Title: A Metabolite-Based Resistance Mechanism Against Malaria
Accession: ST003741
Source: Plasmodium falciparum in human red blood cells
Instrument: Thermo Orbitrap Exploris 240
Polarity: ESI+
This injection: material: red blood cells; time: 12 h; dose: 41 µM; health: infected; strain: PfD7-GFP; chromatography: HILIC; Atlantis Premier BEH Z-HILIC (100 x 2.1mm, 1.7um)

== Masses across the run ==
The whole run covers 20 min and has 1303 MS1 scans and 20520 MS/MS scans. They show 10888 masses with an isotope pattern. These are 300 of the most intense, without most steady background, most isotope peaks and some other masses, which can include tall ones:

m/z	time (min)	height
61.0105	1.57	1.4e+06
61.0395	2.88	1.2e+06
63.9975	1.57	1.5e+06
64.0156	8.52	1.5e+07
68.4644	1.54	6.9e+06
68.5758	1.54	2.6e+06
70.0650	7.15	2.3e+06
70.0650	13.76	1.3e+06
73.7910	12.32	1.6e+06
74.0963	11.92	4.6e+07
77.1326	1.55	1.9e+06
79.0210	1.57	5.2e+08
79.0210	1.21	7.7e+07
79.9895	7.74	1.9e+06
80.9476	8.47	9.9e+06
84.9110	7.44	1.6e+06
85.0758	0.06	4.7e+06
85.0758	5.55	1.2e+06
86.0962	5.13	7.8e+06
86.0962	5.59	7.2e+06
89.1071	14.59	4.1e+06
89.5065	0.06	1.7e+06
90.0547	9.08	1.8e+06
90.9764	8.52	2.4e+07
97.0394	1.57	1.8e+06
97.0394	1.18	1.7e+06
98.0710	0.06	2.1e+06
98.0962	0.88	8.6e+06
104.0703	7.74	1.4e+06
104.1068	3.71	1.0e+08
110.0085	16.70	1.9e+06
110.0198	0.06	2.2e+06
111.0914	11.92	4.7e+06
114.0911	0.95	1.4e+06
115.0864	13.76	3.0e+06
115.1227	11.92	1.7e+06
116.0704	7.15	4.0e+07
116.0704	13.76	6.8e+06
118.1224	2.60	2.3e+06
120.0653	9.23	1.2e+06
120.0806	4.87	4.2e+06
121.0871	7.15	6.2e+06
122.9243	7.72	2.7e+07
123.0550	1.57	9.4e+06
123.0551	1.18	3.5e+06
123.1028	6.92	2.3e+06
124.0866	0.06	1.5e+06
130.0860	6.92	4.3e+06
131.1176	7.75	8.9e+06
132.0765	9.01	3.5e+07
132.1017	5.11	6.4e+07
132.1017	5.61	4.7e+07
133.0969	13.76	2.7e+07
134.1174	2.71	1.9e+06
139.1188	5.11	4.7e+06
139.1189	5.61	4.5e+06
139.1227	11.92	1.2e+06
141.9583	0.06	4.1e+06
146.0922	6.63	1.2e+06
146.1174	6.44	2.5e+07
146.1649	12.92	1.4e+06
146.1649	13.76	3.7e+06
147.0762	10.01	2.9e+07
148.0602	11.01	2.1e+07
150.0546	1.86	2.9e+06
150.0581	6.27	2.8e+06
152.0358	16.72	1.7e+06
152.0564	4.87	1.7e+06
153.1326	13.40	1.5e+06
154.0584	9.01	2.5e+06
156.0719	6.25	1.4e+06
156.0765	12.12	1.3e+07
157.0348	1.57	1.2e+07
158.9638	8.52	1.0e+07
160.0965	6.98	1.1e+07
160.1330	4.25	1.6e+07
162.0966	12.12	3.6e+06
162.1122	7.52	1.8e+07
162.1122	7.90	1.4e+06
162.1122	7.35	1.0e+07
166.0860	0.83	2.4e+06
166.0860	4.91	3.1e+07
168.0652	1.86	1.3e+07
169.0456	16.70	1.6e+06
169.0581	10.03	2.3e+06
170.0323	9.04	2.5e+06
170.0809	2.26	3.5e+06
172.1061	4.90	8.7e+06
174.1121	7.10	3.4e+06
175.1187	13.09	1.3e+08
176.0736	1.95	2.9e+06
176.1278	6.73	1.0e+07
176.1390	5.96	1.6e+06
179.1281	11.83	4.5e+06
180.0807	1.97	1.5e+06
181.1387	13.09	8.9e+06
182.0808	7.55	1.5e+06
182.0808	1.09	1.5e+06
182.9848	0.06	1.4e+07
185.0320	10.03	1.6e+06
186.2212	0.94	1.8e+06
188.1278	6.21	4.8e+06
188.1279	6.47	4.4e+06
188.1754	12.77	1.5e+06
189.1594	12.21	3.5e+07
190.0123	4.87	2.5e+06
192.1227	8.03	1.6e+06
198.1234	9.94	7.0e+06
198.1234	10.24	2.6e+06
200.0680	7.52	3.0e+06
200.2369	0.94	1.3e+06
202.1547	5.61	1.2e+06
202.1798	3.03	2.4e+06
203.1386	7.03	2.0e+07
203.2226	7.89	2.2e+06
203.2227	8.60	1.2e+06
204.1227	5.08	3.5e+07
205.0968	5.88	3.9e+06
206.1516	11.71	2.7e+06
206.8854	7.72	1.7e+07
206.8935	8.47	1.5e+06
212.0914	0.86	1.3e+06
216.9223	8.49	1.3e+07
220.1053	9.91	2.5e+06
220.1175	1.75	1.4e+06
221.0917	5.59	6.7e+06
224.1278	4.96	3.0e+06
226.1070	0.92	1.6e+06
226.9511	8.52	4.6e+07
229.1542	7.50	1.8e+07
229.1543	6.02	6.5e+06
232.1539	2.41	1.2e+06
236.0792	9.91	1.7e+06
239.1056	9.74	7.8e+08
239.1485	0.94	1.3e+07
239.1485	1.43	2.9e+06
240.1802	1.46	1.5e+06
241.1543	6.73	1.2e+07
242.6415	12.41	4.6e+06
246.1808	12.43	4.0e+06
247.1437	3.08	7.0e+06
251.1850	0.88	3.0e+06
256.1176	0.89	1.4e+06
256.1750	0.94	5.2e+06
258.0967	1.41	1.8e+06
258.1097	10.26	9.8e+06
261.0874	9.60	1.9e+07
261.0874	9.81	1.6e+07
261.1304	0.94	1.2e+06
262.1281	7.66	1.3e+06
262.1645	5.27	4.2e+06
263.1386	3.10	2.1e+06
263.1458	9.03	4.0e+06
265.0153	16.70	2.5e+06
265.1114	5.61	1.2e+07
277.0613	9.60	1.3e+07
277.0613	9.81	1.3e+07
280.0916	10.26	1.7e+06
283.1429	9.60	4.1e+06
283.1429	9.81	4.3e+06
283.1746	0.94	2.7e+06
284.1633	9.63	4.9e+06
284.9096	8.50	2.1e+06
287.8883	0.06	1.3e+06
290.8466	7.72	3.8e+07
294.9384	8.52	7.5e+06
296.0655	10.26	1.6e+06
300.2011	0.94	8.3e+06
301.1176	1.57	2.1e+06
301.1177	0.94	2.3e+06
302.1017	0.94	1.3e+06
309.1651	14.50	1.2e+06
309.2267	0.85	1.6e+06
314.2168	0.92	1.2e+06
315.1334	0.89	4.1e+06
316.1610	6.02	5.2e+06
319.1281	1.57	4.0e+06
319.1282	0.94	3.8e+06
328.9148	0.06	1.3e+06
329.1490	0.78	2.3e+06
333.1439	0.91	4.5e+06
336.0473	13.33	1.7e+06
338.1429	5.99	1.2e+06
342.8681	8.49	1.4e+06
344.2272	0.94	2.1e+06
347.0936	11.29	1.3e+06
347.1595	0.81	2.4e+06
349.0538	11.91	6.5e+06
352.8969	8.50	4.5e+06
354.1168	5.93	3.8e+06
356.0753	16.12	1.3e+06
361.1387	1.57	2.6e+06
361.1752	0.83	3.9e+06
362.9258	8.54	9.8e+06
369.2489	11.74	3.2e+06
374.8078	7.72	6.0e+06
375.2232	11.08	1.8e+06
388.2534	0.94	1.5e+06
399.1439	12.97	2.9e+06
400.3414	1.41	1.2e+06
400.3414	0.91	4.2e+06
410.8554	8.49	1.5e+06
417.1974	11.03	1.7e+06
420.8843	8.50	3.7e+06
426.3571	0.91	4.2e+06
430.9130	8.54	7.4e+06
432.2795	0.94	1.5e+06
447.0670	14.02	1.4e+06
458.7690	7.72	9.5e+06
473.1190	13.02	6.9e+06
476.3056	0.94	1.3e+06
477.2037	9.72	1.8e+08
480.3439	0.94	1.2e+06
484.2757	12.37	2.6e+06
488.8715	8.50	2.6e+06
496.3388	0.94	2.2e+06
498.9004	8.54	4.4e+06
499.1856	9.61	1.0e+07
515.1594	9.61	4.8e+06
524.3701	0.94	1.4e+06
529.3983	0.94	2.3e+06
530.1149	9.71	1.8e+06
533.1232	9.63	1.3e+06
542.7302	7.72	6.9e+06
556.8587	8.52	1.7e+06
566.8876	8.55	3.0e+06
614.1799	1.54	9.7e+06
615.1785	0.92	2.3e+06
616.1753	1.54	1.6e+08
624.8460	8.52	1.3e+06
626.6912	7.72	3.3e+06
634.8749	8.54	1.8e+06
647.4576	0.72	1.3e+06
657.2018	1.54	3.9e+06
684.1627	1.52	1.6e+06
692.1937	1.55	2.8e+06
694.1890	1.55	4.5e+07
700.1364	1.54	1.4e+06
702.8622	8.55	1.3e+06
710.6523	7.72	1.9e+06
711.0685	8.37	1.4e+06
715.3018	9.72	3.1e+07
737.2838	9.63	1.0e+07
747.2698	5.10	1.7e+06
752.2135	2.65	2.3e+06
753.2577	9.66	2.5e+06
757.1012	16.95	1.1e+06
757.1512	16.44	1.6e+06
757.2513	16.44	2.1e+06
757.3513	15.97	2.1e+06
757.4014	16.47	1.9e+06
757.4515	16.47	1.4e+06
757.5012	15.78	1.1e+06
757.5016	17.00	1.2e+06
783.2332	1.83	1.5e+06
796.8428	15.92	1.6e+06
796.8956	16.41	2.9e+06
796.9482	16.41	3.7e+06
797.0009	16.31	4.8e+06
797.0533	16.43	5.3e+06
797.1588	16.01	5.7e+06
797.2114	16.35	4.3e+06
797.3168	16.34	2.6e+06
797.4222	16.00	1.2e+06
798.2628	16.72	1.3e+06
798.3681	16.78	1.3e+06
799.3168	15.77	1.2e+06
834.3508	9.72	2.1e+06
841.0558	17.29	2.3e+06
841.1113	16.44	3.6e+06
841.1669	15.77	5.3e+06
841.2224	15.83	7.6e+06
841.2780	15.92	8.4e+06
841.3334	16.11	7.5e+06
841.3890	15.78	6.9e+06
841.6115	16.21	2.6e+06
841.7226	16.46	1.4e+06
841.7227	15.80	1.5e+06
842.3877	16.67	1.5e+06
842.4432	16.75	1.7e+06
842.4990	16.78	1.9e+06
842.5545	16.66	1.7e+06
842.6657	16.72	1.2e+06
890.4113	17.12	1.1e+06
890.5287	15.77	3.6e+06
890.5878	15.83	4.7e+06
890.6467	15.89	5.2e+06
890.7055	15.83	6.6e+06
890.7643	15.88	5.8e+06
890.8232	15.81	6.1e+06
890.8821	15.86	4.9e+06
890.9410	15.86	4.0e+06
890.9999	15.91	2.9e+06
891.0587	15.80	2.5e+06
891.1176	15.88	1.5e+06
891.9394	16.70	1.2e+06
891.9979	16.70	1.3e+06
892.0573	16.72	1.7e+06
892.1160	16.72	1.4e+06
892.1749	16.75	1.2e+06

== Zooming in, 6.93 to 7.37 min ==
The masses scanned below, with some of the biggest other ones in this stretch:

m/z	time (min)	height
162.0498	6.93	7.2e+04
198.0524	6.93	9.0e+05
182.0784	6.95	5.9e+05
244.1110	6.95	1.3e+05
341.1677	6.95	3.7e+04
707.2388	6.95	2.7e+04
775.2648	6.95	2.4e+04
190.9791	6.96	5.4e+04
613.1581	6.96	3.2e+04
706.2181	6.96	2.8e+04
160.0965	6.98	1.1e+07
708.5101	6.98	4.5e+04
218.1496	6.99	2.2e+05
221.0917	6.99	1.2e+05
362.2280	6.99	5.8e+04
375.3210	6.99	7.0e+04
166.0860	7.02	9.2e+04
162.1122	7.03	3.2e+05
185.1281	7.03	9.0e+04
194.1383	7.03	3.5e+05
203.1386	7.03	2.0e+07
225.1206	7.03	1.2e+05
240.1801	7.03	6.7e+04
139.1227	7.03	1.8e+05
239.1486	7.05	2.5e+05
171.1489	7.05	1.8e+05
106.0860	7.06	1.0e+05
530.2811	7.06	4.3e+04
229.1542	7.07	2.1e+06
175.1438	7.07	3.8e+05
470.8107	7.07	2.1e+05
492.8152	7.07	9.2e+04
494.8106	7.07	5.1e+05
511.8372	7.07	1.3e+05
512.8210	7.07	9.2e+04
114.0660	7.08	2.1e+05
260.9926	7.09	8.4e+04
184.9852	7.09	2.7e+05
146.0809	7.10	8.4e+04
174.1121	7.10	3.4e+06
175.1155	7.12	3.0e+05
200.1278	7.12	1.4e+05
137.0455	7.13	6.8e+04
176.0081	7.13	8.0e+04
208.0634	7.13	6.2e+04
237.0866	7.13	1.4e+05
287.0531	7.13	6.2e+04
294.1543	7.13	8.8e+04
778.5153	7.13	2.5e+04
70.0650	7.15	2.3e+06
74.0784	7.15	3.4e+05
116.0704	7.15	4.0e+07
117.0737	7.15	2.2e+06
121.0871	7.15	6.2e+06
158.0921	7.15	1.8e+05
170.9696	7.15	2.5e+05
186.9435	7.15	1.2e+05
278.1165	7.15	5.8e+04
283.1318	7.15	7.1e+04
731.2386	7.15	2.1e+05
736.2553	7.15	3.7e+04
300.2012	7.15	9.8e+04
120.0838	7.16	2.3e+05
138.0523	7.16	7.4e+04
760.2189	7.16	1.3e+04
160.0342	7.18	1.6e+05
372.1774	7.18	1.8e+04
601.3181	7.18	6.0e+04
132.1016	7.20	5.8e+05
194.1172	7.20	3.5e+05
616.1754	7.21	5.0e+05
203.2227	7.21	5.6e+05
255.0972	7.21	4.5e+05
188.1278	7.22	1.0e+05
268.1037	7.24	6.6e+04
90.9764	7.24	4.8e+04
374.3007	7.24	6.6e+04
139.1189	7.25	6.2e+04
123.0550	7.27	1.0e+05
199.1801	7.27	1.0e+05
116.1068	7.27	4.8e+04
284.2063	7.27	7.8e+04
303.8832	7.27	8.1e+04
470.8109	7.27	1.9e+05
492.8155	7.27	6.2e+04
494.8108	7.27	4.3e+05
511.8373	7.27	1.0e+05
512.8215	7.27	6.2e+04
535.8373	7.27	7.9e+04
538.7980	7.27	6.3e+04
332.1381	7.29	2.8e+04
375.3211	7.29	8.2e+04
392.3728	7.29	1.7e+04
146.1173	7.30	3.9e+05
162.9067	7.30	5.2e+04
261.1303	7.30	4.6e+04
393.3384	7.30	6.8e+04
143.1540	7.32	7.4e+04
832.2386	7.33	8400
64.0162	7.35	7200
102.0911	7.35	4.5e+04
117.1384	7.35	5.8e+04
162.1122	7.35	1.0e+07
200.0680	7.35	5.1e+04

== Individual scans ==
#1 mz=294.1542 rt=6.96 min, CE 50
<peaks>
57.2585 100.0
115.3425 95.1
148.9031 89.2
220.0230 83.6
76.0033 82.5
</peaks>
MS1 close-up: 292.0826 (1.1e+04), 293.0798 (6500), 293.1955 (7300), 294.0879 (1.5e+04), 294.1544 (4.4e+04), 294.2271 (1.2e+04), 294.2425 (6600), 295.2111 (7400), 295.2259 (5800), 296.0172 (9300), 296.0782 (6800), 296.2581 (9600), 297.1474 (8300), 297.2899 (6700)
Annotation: Best ion formula, uncertain: C12H24NO7+. Some main peaks are unassigned, so the spectrum may be mixed.

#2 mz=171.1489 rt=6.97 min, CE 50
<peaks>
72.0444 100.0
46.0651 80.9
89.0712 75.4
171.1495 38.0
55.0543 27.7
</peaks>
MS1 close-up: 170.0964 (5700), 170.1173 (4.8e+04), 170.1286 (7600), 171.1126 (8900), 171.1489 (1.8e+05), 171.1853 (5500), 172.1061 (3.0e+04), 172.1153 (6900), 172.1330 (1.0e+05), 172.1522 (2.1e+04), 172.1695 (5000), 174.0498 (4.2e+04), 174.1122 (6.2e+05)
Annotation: [M+H]+ of C9H18N2O: 3-Cyclohexyl-1,1-dimethylurea, CN(C)C(=O)NC1CCCCC1.
Annotated peaks: 171.1495: C9H19N2O+ precursor; 89.0712: C3H9N2O+ (loss of C6H10); 72.0444: C3H6NO+ (loss of C6H13N); 55.0543: C4H7+; 46.0651: C2H8N+
Chance of each structure for C9H18N2O [M+H]+: 3-Cyclohexyl-1,1-dimethylurea, CN(C)C(=O)NC1CCCCC1 (92%); something else (8%)

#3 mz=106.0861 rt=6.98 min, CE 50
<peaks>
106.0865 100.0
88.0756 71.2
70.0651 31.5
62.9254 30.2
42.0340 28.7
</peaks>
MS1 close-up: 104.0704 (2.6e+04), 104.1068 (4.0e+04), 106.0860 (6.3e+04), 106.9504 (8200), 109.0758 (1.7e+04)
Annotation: C4H12NO2+; most likely C4H11NO2 as [M+H]+. No structure assigned.
Annotated peaks: 106.0865: C4H12NO2+ precursor; 88.0756: C4H10NO+ (loss of H2O); 70.0651: C4H8N+ (loss of 2 H2O); 42.0340: C2H4N+
Chance of each structure for C4H11NO2 [M+H]+: Diethanolamine, OCCNCCO (37%); 1-aminobutane-1,3-diol, CC(O)CC(N)O (9%); 2-(methylamino)propane-1,1-diol, CNC(C)C(O)O (4%); 1-(methylamino)propane-1,2-diol, CNC(O)C(C)O (4%); something else (46%)

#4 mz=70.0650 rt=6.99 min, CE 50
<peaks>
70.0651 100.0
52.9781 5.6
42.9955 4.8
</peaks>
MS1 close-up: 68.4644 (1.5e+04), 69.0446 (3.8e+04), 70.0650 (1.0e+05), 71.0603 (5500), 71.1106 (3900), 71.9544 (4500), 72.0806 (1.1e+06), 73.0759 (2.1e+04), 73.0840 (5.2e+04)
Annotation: Ion formula C4H8N+; adduct and structure open. May be an in-source fragment.

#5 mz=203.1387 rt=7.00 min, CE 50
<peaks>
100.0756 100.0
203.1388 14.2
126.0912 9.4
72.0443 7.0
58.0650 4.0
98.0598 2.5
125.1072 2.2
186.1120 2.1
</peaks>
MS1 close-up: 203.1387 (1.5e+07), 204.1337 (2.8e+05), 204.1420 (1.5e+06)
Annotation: Tentatively N-Acetylisoputreanine, CC(=O)NCCCNCCCC(=O)O (C9H18N2O3, [M+H]+). Likely class: Carboxylic acids and derivatives.
Annotated peaks: 203.1388: C9H19N2O3+ precursor; 126.0912: C7H12NO+ (loss of C2H7NO2); 100.0756: C5H10NO+; 72.0443: C3H6NO+; 58.0650: C3H8N+
Chance of each structure for C9H18N2O3 [M+H]+: N-Acetylisoputreanine, CC(=O)NCCCNCCCC(=O)O (68%); something else (32%)

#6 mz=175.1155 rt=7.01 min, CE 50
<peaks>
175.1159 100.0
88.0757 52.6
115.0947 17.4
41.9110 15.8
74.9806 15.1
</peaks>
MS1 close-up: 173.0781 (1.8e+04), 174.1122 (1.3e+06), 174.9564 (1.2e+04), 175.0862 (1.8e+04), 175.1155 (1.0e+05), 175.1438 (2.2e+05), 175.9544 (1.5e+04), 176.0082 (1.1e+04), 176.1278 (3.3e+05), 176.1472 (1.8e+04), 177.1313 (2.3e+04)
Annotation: Ion formula C8H16NO3+; adduct and structure open. The selected precursor is its M+1 isotope peak. The spectrum may be mixed.

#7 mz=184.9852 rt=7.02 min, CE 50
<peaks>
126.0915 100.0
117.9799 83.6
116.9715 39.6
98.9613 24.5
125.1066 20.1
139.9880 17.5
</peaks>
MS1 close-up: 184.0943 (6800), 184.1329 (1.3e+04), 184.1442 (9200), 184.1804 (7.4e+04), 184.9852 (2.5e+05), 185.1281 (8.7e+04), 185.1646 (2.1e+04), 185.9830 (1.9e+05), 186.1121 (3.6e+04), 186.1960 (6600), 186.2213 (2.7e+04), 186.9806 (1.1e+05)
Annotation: Likely inorganic or metal-containing ion. A better scan would help confirm this.

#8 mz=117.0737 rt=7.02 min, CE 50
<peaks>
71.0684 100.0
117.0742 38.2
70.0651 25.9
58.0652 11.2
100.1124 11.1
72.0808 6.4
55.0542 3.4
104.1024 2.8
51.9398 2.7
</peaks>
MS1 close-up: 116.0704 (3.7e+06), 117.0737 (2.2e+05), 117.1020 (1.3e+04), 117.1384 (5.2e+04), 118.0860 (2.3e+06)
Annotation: Ion formula C5H10NO2+; adduct and structure open. The selected precursor is its M+1 isotope peak.

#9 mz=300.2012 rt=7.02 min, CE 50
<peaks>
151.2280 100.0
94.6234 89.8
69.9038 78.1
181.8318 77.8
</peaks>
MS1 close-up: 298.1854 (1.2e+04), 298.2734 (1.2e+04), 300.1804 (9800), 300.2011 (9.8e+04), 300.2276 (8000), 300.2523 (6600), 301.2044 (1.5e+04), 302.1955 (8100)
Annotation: Best ion formula, uncertain: C12H30NO7+. Another ion of the same compound would help confirm this. Some main peaks are unassigned, so the spectrum may be mixed.

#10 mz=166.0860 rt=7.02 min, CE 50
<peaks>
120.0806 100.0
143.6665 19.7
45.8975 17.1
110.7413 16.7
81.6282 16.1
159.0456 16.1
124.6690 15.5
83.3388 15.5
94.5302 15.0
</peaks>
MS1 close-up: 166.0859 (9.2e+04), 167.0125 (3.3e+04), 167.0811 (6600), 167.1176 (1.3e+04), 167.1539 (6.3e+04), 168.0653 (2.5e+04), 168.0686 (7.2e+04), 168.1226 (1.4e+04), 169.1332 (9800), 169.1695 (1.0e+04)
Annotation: Ion formula C9H12NO2+; adduct and structure open. A better scan would help confirm this. Some main peaks are unassigned, so the spectrum may be mixed.

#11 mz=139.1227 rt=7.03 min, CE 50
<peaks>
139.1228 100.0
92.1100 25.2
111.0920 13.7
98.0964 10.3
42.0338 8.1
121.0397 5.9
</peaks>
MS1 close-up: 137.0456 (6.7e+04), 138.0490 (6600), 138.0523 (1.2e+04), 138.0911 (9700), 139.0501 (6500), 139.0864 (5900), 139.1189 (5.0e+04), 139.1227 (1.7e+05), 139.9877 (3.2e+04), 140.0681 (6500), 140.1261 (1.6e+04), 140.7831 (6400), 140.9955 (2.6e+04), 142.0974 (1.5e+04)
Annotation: Ion formula C8H15N2+; adduct and structure open.
Annotated peaks: 139.1228: C8H15N2+ precursor; 111.0920: C6H11N2+ (loss of C2H4); 98.0964: C6H12N+ (loss of C2H3N); 42.0338: C2H4N+ (loss of C6H11N)

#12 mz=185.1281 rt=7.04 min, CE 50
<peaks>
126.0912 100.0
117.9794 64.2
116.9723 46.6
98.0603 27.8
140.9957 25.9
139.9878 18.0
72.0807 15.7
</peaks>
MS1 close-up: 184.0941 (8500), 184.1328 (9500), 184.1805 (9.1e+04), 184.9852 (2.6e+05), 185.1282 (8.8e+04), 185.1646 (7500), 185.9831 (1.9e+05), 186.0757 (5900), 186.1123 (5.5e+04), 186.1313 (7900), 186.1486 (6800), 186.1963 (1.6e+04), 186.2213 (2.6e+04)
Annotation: C9H17N2O2+; most likely C9H16N2O2 as [M+H]+. No structure assigned. Some main peaks are unassigned, so the spectrum may be mixed. The spectrum may be mixed.

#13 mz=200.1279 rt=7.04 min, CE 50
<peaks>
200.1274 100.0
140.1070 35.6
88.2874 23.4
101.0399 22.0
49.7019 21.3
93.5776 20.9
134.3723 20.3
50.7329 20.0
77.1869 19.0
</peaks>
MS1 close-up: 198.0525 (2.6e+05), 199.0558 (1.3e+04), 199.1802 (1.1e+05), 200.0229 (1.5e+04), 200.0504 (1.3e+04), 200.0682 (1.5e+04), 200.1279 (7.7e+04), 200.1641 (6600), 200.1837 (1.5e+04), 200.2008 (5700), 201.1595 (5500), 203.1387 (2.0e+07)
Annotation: Ion formula C10H18NO3+; adduct and structure open. A better scan would help confirm this.

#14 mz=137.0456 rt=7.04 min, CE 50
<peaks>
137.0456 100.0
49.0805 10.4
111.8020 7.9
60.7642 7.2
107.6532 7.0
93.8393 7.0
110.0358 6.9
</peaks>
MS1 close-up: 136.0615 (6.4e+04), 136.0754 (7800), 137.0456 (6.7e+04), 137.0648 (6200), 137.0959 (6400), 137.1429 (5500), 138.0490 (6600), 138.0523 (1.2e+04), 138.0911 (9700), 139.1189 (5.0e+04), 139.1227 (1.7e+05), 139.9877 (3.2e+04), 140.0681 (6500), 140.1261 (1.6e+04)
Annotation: Ion formula C5H5N4O+; adduct and structure open. A better scan would help confirm this.

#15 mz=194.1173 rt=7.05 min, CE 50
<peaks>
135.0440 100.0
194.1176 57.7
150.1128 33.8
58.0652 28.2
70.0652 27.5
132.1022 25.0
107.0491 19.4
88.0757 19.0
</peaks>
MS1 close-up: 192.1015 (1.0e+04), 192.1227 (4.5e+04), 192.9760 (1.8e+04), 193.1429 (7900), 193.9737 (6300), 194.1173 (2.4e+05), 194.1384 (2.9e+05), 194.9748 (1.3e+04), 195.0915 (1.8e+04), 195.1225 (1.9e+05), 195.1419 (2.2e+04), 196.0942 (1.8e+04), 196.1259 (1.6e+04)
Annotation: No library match. Formula: undetermined. Neutral losses: C3H9N to 135.0440. Fragments with one fitting formula: 132.1022 C6H14NO2+, 107.0491 C7H7O+, 88.0757 C4H10NO+, 70.0652 C4H8N+, 58.0652 C3H8N+. Commonly read as 70.0652 (proline immonium), though other structures fit. The spectrum may be mixed.

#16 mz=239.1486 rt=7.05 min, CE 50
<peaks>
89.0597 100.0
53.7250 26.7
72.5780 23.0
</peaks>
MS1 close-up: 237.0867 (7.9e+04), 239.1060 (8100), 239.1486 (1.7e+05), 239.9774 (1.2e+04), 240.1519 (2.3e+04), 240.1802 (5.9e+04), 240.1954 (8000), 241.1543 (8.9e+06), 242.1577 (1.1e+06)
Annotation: Ion formula C10H23O6+; adduct and structure open. A better scan would help confirm this.
Annotated peaks: 89.0597: C4H9O2+
Chance of each structure for C10H22O6 [M+H]+: pentaethylene glycol, OCCOCCOCCOCCOCCO (47%); something else (53%)

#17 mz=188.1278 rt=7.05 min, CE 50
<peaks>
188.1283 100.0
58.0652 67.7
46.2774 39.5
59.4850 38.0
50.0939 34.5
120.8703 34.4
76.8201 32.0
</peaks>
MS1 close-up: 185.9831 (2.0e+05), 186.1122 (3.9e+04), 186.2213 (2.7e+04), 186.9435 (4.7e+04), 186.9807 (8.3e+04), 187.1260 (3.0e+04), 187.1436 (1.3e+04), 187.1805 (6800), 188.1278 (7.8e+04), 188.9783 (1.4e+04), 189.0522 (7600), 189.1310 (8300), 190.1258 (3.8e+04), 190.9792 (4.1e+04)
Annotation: Ion formula C9H18NO3+; adduct and structure open. A better scan would help confirm this. Some main peaks are unassigned, so the spectrum may be mixed.

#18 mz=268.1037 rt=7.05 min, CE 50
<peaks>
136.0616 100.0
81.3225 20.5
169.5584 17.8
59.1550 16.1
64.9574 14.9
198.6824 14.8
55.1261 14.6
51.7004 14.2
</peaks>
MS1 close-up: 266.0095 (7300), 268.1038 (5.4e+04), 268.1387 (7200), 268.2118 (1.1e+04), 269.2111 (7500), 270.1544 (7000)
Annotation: Ion formula C10H14N5O4+; adduct and structure open. A better scan would help confirm this. Some main peaks are unassigned, so the spectrum may be mixed.

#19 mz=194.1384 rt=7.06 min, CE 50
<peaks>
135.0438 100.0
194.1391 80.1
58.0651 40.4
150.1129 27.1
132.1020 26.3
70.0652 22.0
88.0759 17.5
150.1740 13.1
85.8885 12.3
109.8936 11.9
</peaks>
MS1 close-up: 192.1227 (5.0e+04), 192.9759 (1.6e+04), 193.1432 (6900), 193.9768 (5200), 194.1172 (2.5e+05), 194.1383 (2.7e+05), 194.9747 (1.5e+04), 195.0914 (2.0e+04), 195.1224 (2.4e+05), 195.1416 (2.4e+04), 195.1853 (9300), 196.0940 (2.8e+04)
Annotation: Ion formula C8H20NO4+; adduct and structure open.

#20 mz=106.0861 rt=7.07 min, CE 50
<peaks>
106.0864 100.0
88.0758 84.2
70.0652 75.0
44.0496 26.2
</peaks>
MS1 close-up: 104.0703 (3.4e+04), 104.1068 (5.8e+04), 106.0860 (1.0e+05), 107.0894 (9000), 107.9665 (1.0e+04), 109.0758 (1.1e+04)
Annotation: [M+H]+ of C4H11NO2, probably Diethanolamine, OCCNCCO.
Annotated peaks: 106.0864: C4H12NO2+ precursor; 88.0758: C4H10NO+ (loss of H2O); 70.0652: C4H8N+ (loss of 2 H2O); 44.0496: C2H6N+ (loss of C2H6O2)
Chance of each structure for C4H11NO2 [M+H]+: Diethanolamine, OCCNCCO (76%); something else (24%)

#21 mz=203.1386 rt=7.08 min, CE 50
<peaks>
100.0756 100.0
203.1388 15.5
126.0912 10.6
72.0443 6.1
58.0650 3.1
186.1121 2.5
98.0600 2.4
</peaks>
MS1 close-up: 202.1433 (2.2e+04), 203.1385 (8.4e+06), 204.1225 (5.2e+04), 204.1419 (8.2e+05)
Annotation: Tentatively N-Acetylisoputreanine, CC(=O)NCCCNCCCC(=O)O (C9H18N2O3, [M+H]+).
Annotated peaks: 203.1388: C9H19N2O3+ precursor; 126.0912: C7H12NO+ (loss of C2H7NO2); 100.0756: C5H10NO+; 72.0443: C3H6NO+
Chance of each structure for C9H18N2O3 [M+H]+: N-Acetylisoputreanine, CC(=O)NCCCNCCCC(=O)O (68%); something else (32%)

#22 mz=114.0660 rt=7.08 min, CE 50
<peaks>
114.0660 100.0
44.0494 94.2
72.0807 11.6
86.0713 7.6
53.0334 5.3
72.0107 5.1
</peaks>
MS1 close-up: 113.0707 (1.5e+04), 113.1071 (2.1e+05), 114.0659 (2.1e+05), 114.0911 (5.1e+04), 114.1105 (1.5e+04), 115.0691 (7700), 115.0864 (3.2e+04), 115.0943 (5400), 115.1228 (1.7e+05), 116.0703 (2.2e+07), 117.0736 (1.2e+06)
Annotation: C4H8N3O+; most likely C4H7N3O as [M+H]+. No structure assigned.
Annotated peaks: 114.0660: C4H8N3O+ precursor; 86.0713: C3H8N3+ (loss of CO); 44.0494: C2H6N+ (loss of C2H2N2O)

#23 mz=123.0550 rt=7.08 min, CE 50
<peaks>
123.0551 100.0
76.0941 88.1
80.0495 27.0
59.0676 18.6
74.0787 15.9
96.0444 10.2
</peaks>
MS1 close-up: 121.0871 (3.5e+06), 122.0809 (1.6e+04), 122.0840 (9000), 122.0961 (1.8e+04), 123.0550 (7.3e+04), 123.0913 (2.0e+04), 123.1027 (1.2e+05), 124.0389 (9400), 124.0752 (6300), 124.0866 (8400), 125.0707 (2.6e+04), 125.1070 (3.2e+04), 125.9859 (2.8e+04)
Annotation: Best ion formula, uncertain: C6H7N2O+. May be an in-source fragment. The spectrum may be mixed.

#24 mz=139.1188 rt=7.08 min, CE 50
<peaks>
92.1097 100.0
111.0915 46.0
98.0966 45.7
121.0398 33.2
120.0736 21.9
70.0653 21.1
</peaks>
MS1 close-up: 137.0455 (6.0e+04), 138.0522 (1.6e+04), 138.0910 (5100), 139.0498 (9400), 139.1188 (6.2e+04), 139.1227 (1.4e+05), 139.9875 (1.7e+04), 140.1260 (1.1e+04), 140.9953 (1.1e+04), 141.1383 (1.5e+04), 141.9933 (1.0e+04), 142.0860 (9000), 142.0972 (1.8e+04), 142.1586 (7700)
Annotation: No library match. Formula: undetermined. The spectrum may be mixed.

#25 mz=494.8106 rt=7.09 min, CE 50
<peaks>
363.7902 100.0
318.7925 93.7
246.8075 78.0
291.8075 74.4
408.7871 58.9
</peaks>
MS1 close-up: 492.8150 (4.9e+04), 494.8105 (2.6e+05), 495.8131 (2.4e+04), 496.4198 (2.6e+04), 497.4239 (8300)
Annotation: Likely inorganic or metal-containing ion.

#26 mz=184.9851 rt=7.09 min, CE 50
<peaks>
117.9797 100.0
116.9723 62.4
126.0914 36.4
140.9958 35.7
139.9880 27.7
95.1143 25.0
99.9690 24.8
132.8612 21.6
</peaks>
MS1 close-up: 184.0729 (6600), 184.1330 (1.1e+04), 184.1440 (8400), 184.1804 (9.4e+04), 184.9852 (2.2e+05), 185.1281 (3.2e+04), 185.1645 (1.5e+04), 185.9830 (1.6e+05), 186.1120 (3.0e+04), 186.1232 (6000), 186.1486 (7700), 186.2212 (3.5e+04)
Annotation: Likely inorganic or metal-containing ion.

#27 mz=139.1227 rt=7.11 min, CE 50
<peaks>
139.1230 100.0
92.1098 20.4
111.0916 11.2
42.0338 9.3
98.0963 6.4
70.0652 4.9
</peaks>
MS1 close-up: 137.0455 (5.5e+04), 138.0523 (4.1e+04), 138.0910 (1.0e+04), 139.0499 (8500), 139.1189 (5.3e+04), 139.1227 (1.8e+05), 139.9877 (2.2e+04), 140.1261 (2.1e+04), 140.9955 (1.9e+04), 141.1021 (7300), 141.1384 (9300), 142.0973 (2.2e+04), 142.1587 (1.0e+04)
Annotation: Best ion formula, uncertain: C8H15N2+.
Annotated peaks: 139.1230: C8H15N2+ precursor; 111.0916: C6H11N2+ (loss of C2H4); 98.0963: C6H12N+ (loss of C2H3N); 70.0652: C4H8N+ (loss of C4H7N); 42.0338: C2H4N+ (loss of C6H11N)

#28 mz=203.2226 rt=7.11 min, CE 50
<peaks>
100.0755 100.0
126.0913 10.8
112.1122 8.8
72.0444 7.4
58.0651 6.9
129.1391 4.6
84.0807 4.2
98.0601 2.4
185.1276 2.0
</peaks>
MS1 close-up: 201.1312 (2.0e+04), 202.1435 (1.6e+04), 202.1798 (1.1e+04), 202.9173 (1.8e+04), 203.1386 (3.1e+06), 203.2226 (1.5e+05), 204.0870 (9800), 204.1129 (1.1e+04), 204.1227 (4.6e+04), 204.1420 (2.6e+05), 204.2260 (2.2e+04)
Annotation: Best ion formula, uncertain: C10H27N4+. The spectrum may be mixed.

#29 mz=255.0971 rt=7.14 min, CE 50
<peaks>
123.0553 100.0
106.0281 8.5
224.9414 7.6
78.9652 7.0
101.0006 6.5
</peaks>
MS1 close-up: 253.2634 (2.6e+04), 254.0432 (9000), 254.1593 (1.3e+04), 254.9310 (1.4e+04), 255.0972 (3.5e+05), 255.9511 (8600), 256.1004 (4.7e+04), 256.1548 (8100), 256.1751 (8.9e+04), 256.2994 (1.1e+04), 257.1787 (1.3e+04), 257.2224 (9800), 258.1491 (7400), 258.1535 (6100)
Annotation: Ion formula C11H15N2O5+; adduct and structure open.
Annotated peaks: 123.0553: C6H7N2O+; 106.0281: C6H4NO+

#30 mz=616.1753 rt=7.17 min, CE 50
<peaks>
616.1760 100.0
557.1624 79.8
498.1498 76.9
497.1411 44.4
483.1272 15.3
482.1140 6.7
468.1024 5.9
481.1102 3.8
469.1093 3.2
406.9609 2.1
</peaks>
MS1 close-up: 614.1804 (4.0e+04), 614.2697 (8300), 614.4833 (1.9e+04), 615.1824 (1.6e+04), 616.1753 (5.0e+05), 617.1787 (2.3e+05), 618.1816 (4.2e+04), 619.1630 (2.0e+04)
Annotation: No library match. Tentative formulas, best first: C19H40NO17P2+ 0.17.

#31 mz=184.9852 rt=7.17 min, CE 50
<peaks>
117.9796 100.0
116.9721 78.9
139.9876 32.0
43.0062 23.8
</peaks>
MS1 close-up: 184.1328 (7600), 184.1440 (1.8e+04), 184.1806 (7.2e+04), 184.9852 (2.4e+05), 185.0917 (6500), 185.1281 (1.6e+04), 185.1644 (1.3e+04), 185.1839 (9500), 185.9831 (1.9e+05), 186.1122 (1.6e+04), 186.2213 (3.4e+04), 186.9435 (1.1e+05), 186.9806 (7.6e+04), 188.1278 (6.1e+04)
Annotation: Likely inorganic or metal-containing ion.

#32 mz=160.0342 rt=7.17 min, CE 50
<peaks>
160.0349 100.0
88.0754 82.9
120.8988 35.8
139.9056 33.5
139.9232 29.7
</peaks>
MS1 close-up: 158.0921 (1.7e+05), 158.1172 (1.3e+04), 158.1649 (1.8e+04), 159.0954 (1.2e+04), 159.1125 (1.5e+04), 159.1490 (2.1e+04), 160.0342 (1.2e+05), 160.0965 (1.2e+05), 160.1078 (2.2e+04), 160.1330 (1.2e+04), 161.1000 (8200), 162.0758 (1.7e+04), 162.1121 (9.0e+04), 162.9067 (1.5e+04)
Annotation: Likely inorganic or metal-containing ion. The spectrum may be mixed.

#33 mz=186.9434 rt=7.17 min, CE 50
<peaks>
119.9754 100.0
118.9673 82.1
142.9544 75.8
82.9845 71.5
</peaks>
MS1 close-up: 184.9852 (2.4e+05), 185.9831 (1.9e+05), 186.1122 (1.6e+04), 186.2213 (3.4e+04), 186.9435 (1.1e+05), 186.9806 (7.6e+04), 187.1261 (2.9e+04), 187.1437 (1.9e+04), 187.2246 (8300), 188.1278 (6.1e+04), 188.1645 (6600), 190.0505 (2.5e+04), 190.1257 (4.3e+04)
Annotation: Likely inorganic or metal-containing ion. The spectrum may be mixed.

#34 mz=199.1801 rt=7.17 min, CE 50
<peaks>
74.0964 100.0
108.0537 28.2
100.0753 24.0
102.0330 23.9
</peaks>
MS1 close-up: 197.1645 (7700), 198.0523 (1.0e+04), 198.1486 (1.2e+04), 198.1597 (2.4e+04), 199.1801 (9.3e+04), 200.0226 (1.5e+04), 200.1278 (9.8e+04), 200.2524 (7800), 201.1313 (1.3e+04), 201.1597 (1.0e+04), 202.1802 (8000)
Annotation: C11H23N2O+; most likely C11H22N2O as [M+H]+. No structure assigned.
Annotated peaks: 100.0753: C5H10NO+ (loss of C6H13N); 74.0964: C4H12N+
Chance of each structure for C11H22N2O [M+H]+: 3-cyclohexyl-1,1-diethylurea, CCN(CC)C(=O)NC1CCCCC1 (37%); something else (63%)

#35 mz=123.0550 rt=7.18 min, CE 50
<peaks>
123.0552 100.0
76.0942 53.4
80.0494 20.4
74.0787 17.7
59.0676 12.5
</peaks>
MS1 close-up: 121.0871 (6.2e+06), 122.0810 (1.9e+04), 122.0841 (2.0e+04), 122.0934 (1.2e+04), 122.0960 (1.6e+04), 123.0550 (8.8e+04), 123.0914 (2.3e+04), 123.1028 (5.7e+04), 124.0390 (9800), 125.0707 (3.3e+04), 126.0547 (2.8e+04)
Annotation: Best ion formula, uncertain: C6H7N2O+. May be an in-source fragment.

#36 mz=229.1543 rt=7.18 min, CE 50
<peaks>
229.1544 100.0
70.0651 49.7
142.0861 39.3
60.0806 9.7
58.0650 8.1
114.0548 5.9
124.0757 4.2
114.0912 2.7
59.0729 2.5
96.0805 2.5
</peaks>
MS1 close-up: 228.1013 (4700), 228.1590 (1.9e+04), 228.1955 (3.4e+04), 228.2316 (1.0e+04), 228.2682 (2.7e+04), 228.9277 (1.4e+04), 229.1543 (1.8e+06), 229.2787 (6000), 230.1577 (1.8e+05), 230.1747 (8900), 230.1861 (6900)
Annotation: Tentatively Tmap, CC(C(=O)N1CCCC1C(=O)[O-])[N+](C)(C)C (C11H21N2O3, [M]+).
Annotated peaks: 229.1544: C11H21N2O3+ precursor; 142.0861: C7H12NO2+ (loss of C4H9NO); 124.0757: C7H10NO+; 114.0912: C6H12NO+; 114.0548: C5H8NO2+; 96.0805: C6H10N+; 70.0651: C4H8N+; 60.0806: C3H10N+; 58.0650: C3H8N+
Chance of each structure for C11H20N2O3 [M]+: Tmap, CC(C(=O)N1CCCC1C(=O)[O-])[N+](C)(C)C (70%); something else (30%)

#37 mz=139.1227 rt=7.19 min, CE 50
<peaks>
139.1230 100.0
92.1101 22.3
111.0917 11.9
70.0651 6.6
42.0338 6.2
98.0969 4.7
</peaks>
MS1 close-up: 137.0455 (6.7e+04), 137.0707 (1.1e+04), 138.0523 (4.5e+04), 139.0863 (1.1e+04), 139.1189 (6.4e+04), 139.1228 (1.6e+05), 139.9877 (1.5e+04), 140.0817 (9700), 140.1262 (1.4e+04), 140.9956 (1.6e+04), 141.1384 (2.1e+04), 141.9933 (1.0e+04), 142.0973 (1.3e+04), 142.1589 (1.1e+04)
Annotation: Best ion formula, uncertain: C8H15N2+.
Annotated peaks: 139.1230: C8H15N2+ precursor; 111.0917: C6H11N2+ (loss of C2H4); 98.0969: C6H12N+ (loss of C2H3N); 70.0651: C4H8N+ (loss of C4H7N); 42.0338: C2H4N+ (loss of C6H11N)

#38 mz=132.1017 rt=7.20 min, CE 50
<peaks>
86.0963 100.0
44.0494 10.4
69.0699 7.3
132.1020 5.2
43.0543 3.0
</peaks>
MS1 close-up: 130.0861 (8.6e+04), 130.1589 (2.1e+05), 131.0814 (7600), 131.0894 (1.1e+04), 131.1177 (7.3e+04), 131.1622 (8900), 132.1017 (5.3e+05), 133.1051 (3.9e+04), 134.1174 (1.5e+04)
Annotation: Likely Leucine, CC(C)CC(N)C(=O)O or a close isomer (C6H13NO2, [M+H]+).
Annotated peaks: 132.1020: C6H14NO2+ precursor; 86.0963: C5H12N+ (loss of CH2O2); 69.0699: C5H9+ (loss of CH5NO2); 44.0494: C2H6N+ (loss of C4H8O2)

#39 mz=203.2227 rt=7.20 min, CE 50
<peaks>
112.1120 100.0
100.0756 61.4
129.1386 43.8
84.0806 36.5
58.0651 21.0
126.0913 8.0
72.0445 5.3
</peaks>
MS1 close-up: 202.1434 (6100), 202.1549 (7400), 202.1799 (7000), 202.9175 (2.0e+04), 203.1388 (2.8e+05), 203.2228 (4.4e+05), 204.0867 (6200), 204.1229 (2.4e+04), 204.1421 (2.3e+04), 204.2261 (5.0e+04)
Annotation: Ion formula C10H27N4+; adduct and structure open. A better scan would help confirm this.

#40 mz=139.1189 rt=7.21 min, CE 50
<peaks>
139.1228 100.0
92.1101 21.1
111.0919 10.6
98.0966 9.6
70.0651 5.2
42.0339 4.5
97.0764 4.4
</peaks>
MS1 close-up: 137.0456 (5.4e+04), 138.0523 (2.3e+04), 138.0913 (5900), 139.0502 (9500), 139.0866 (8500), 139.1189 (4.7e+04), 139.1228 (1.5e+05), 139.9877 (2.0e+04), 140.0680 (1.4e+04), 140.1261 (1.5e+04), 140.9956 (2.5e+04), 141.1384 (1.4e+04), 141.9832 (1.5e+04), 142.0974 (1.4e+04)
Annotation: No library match. Formula: undetermined. The spectrum may be mixed.

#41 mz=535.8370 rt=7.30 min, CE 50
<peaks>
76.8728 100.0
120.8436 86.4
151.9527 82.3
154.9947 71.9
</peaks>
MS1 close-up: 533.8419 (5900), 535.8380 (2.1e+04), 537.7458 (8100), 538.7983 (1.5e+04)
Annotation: Likely inorganic or metal-containing ion.

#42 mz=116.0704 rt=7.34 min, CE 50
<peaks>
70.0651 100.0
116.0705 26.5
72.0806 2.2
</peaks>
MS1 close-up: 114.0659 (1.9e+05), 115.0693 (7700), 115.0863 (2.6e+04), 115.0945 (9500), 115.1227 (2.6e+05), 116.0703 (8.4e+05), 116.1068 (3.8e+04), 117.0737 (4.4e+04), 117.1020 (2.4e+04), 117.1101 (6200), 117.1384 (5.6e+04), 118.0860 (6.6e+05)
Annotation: [M+H]+ of C5H9NO2: Proline, O=C(O)C1CCCN1.
Annotated peaks: 116.0705: C5H10NO2+ precursor; 70.0651: C4H8N+ pyrrolinium (proline/pyrrolidine immonium)
Chance of each structure for C5H9NO2 [M+H]+: Proline, O=C(O)C1CCCN1 (96%); something else (4%)

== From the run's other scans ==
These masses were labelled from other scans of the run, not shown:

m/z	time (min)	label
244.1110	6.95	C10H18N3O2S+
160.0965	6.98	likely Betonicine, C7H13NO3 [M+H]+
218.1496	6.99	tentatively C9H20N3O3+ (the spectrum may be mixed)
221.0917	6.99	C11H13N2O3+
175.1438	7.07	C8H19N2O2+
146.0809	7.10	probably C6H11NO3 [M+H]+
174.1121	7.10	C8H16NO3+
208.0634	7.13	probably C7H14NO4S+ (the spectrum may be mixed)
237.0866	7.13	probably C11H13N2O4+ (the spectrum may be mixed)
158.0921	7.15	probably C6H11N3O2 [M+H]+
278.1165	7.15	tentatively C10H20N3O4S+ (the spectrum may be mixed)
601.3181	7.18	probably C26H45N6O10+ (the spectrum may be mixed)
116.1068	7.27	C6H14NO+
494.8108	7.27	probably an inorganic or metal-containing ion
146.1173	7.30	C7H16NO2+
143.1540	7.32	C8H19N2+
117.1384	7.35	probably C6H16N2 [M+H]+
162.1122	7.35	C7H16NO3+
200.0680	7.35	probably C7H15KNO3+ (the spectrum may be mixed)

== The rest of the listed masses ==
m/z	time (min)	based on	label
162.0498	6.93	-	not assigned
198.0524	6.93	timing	probably [M+K]+ of the molecule that gives 160.0965 (likely Betonicine)
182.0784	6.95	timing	probably [M+Na]+ of the molecule that gives 160.0965 (likely Betonicine)
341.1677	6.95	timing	probably [2M+Na]+ of the molecule that gives 160.0965 (likely Betonicine)
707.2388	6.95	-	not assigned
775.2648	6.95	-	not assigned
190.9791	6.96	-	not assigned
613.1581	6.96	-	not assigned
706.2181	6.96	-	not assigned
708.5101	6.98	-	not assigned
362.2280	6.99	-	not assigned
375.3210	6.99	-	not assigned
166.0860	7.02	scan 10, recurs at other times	probably C9H12NO2+ (the spectrum may be mixed) (perhaps background, or a peak's tail)
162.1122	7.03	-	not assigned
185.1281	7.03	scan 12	probably C9H16N2O2 [M+H]+ (the spectrum may be mixed)
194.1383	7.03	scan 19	probably C8H20NO4+
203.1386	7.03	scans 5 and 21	tentatively N-Acetylisoputreanine, C9H18N2O3 [M+H]+
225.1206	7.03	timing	probably [M+Na]+ of the molecule that gives 203.1386 (tentatively N-Acetylisoputreanine)
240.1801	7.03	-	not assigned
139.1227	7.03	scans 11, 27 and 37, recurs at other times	C8H15N2+ (perhaps background, or a peak's tail)
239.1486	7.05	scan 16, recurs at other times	probably C10H23O6+ (perhaps background, or a peak's tail)
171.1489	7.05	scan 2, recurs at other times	3-Cyclohexyl-1,1-dimethylurea, C9H18N2O [M+H]+ (perhaps background, or a peak's tail)
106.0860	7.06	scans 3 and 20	likely Diethanolamine, C4H11NO2 [M+H]+, usually a lab contaminant
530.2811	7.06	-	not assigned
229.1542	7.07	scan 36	tentatively Tmap, C11H21N2O3 [M]+
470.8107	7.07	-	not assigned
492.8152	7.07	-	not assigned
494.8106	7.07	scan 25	probably an inorganic or metal-containing ion
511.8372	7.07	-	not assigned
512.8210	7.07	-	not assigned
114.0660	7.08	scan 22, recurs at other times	probably C4H7N3O [M+H]+ (perhaps background, or a peak's tail)
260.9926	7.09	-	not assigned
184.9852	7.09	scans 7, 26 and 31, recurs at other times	probably an inorganic or metal-containing ion (perhaps background, or a peak's tail)
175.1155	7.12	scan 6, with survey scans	probably an isotope peak of 174.1121
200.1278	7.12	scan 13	probably C10H18NO3+
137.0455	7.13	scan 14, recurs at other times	probably C5H5N4O+ (perhaps background, or a peak's tail)
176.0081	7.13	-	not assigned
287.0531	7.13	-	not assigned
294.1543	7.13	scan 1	tentatively C12H24NO7+ (the spectrum may be mixed)
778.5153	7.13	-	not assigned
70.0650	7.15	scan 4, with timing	C4H8N+, probably an in-source fragment of the molecule that gives 116.0704 (Proline)
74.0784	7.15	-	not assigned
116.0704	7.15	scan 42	Proline, C5H9NO2 [M+H]+
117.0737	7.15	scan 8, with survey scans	probably an isotope peak of 116.0704
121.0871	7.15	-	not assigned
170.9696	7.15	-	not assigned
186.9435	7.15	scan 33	probably an inorganic or metal-containing ion
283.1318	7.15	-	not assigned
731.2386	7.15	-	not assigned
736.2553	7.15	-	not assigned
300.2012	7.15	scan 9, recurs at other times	tentatively C12H30NO7+ (the spectrum may be mixed) (perhaps background, or a peak's tail)
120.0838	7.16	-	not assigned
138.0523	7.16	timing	probably [M+Na]+ of the molecule that gives 116.0704 (Proline)
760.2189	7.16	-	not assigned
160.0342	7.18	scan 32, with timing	probably [M+2Na-H]+ of the molecule that gives 116.0704 (Proline)
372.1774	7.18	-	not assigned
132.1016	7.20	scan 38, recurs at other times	likely Leucine or an isomer, C6H13NO2 [M+H]+ (perhaps background, or a peak's tail)
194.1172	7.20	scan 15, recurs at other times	not assigned (perhaps background, or a peak's tail)
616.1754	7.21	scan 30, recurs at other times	not assigned (perhaps background, or a peak's tail)
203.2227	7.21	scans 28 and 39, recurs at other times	tentatively C10H27N4+ (the spectrum may be mixed) (perhaps background, or a peak's tail)
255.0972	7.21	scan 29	C11H15N2O5+
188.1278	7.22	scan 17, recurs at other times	probably C9H18NO3+ (the spectrum may be mixed) (perhaps background, or a peak's tail)
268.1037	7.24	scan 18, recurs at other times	probably C10H14N5O4+ (the spectrum may be mixed) (perhaps background, or a peak's tail)
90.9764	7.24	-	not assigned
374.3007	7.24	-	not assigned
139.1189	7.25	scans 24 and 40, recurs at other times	not assigned (perhaps background, or a peak's tail)
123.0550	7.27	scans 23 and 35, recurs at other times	tentatively C6H7N2O+ (the spectrum may be mixed) (perhaps background, or a peak's tail)
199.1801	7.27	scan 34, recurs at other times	probably C11H22N2O [M+H]+ (perhaps background, or a peak's tail)
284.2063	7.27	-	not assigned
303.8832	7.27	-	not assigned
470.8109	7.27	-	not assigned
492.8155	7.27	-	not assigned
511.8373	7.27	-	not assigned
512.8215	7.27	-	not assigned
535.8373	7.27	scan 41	probably an inorganic or metal-containing ion
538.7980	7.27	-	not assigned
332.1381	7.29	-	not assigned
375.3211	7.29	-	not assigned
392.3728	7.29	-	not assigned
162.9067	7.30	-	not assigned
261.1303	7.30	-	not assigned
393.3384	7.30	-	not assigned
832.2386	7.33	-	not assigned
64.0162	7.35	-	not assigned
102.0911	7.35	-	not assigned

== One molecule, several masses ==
- At 6.98 min, 4 masses probably come from one molecule, likely Betonicine (C7H13NO3): 160.0965 [M+H]+, 182.0784 [M+Na]+, 198.0524 [M+K]+ and 341.1677 [2M+Na]+.
- At 7.03 min, 2 masses probably come from one molecule, tentatively N-Acetylisoputreanine (C9H18N2O3): 203.1386 [M+H]+ and 225.1206 [M+Na]+.
- At 7.15 min, 4 masses probably come from one molecule, Proline (C5H9NO2): 116.0704 [M+H]+, 138.0523 [M+Na]+, 160.0342 [M+2Na-H]+ and 70.0650 fragment.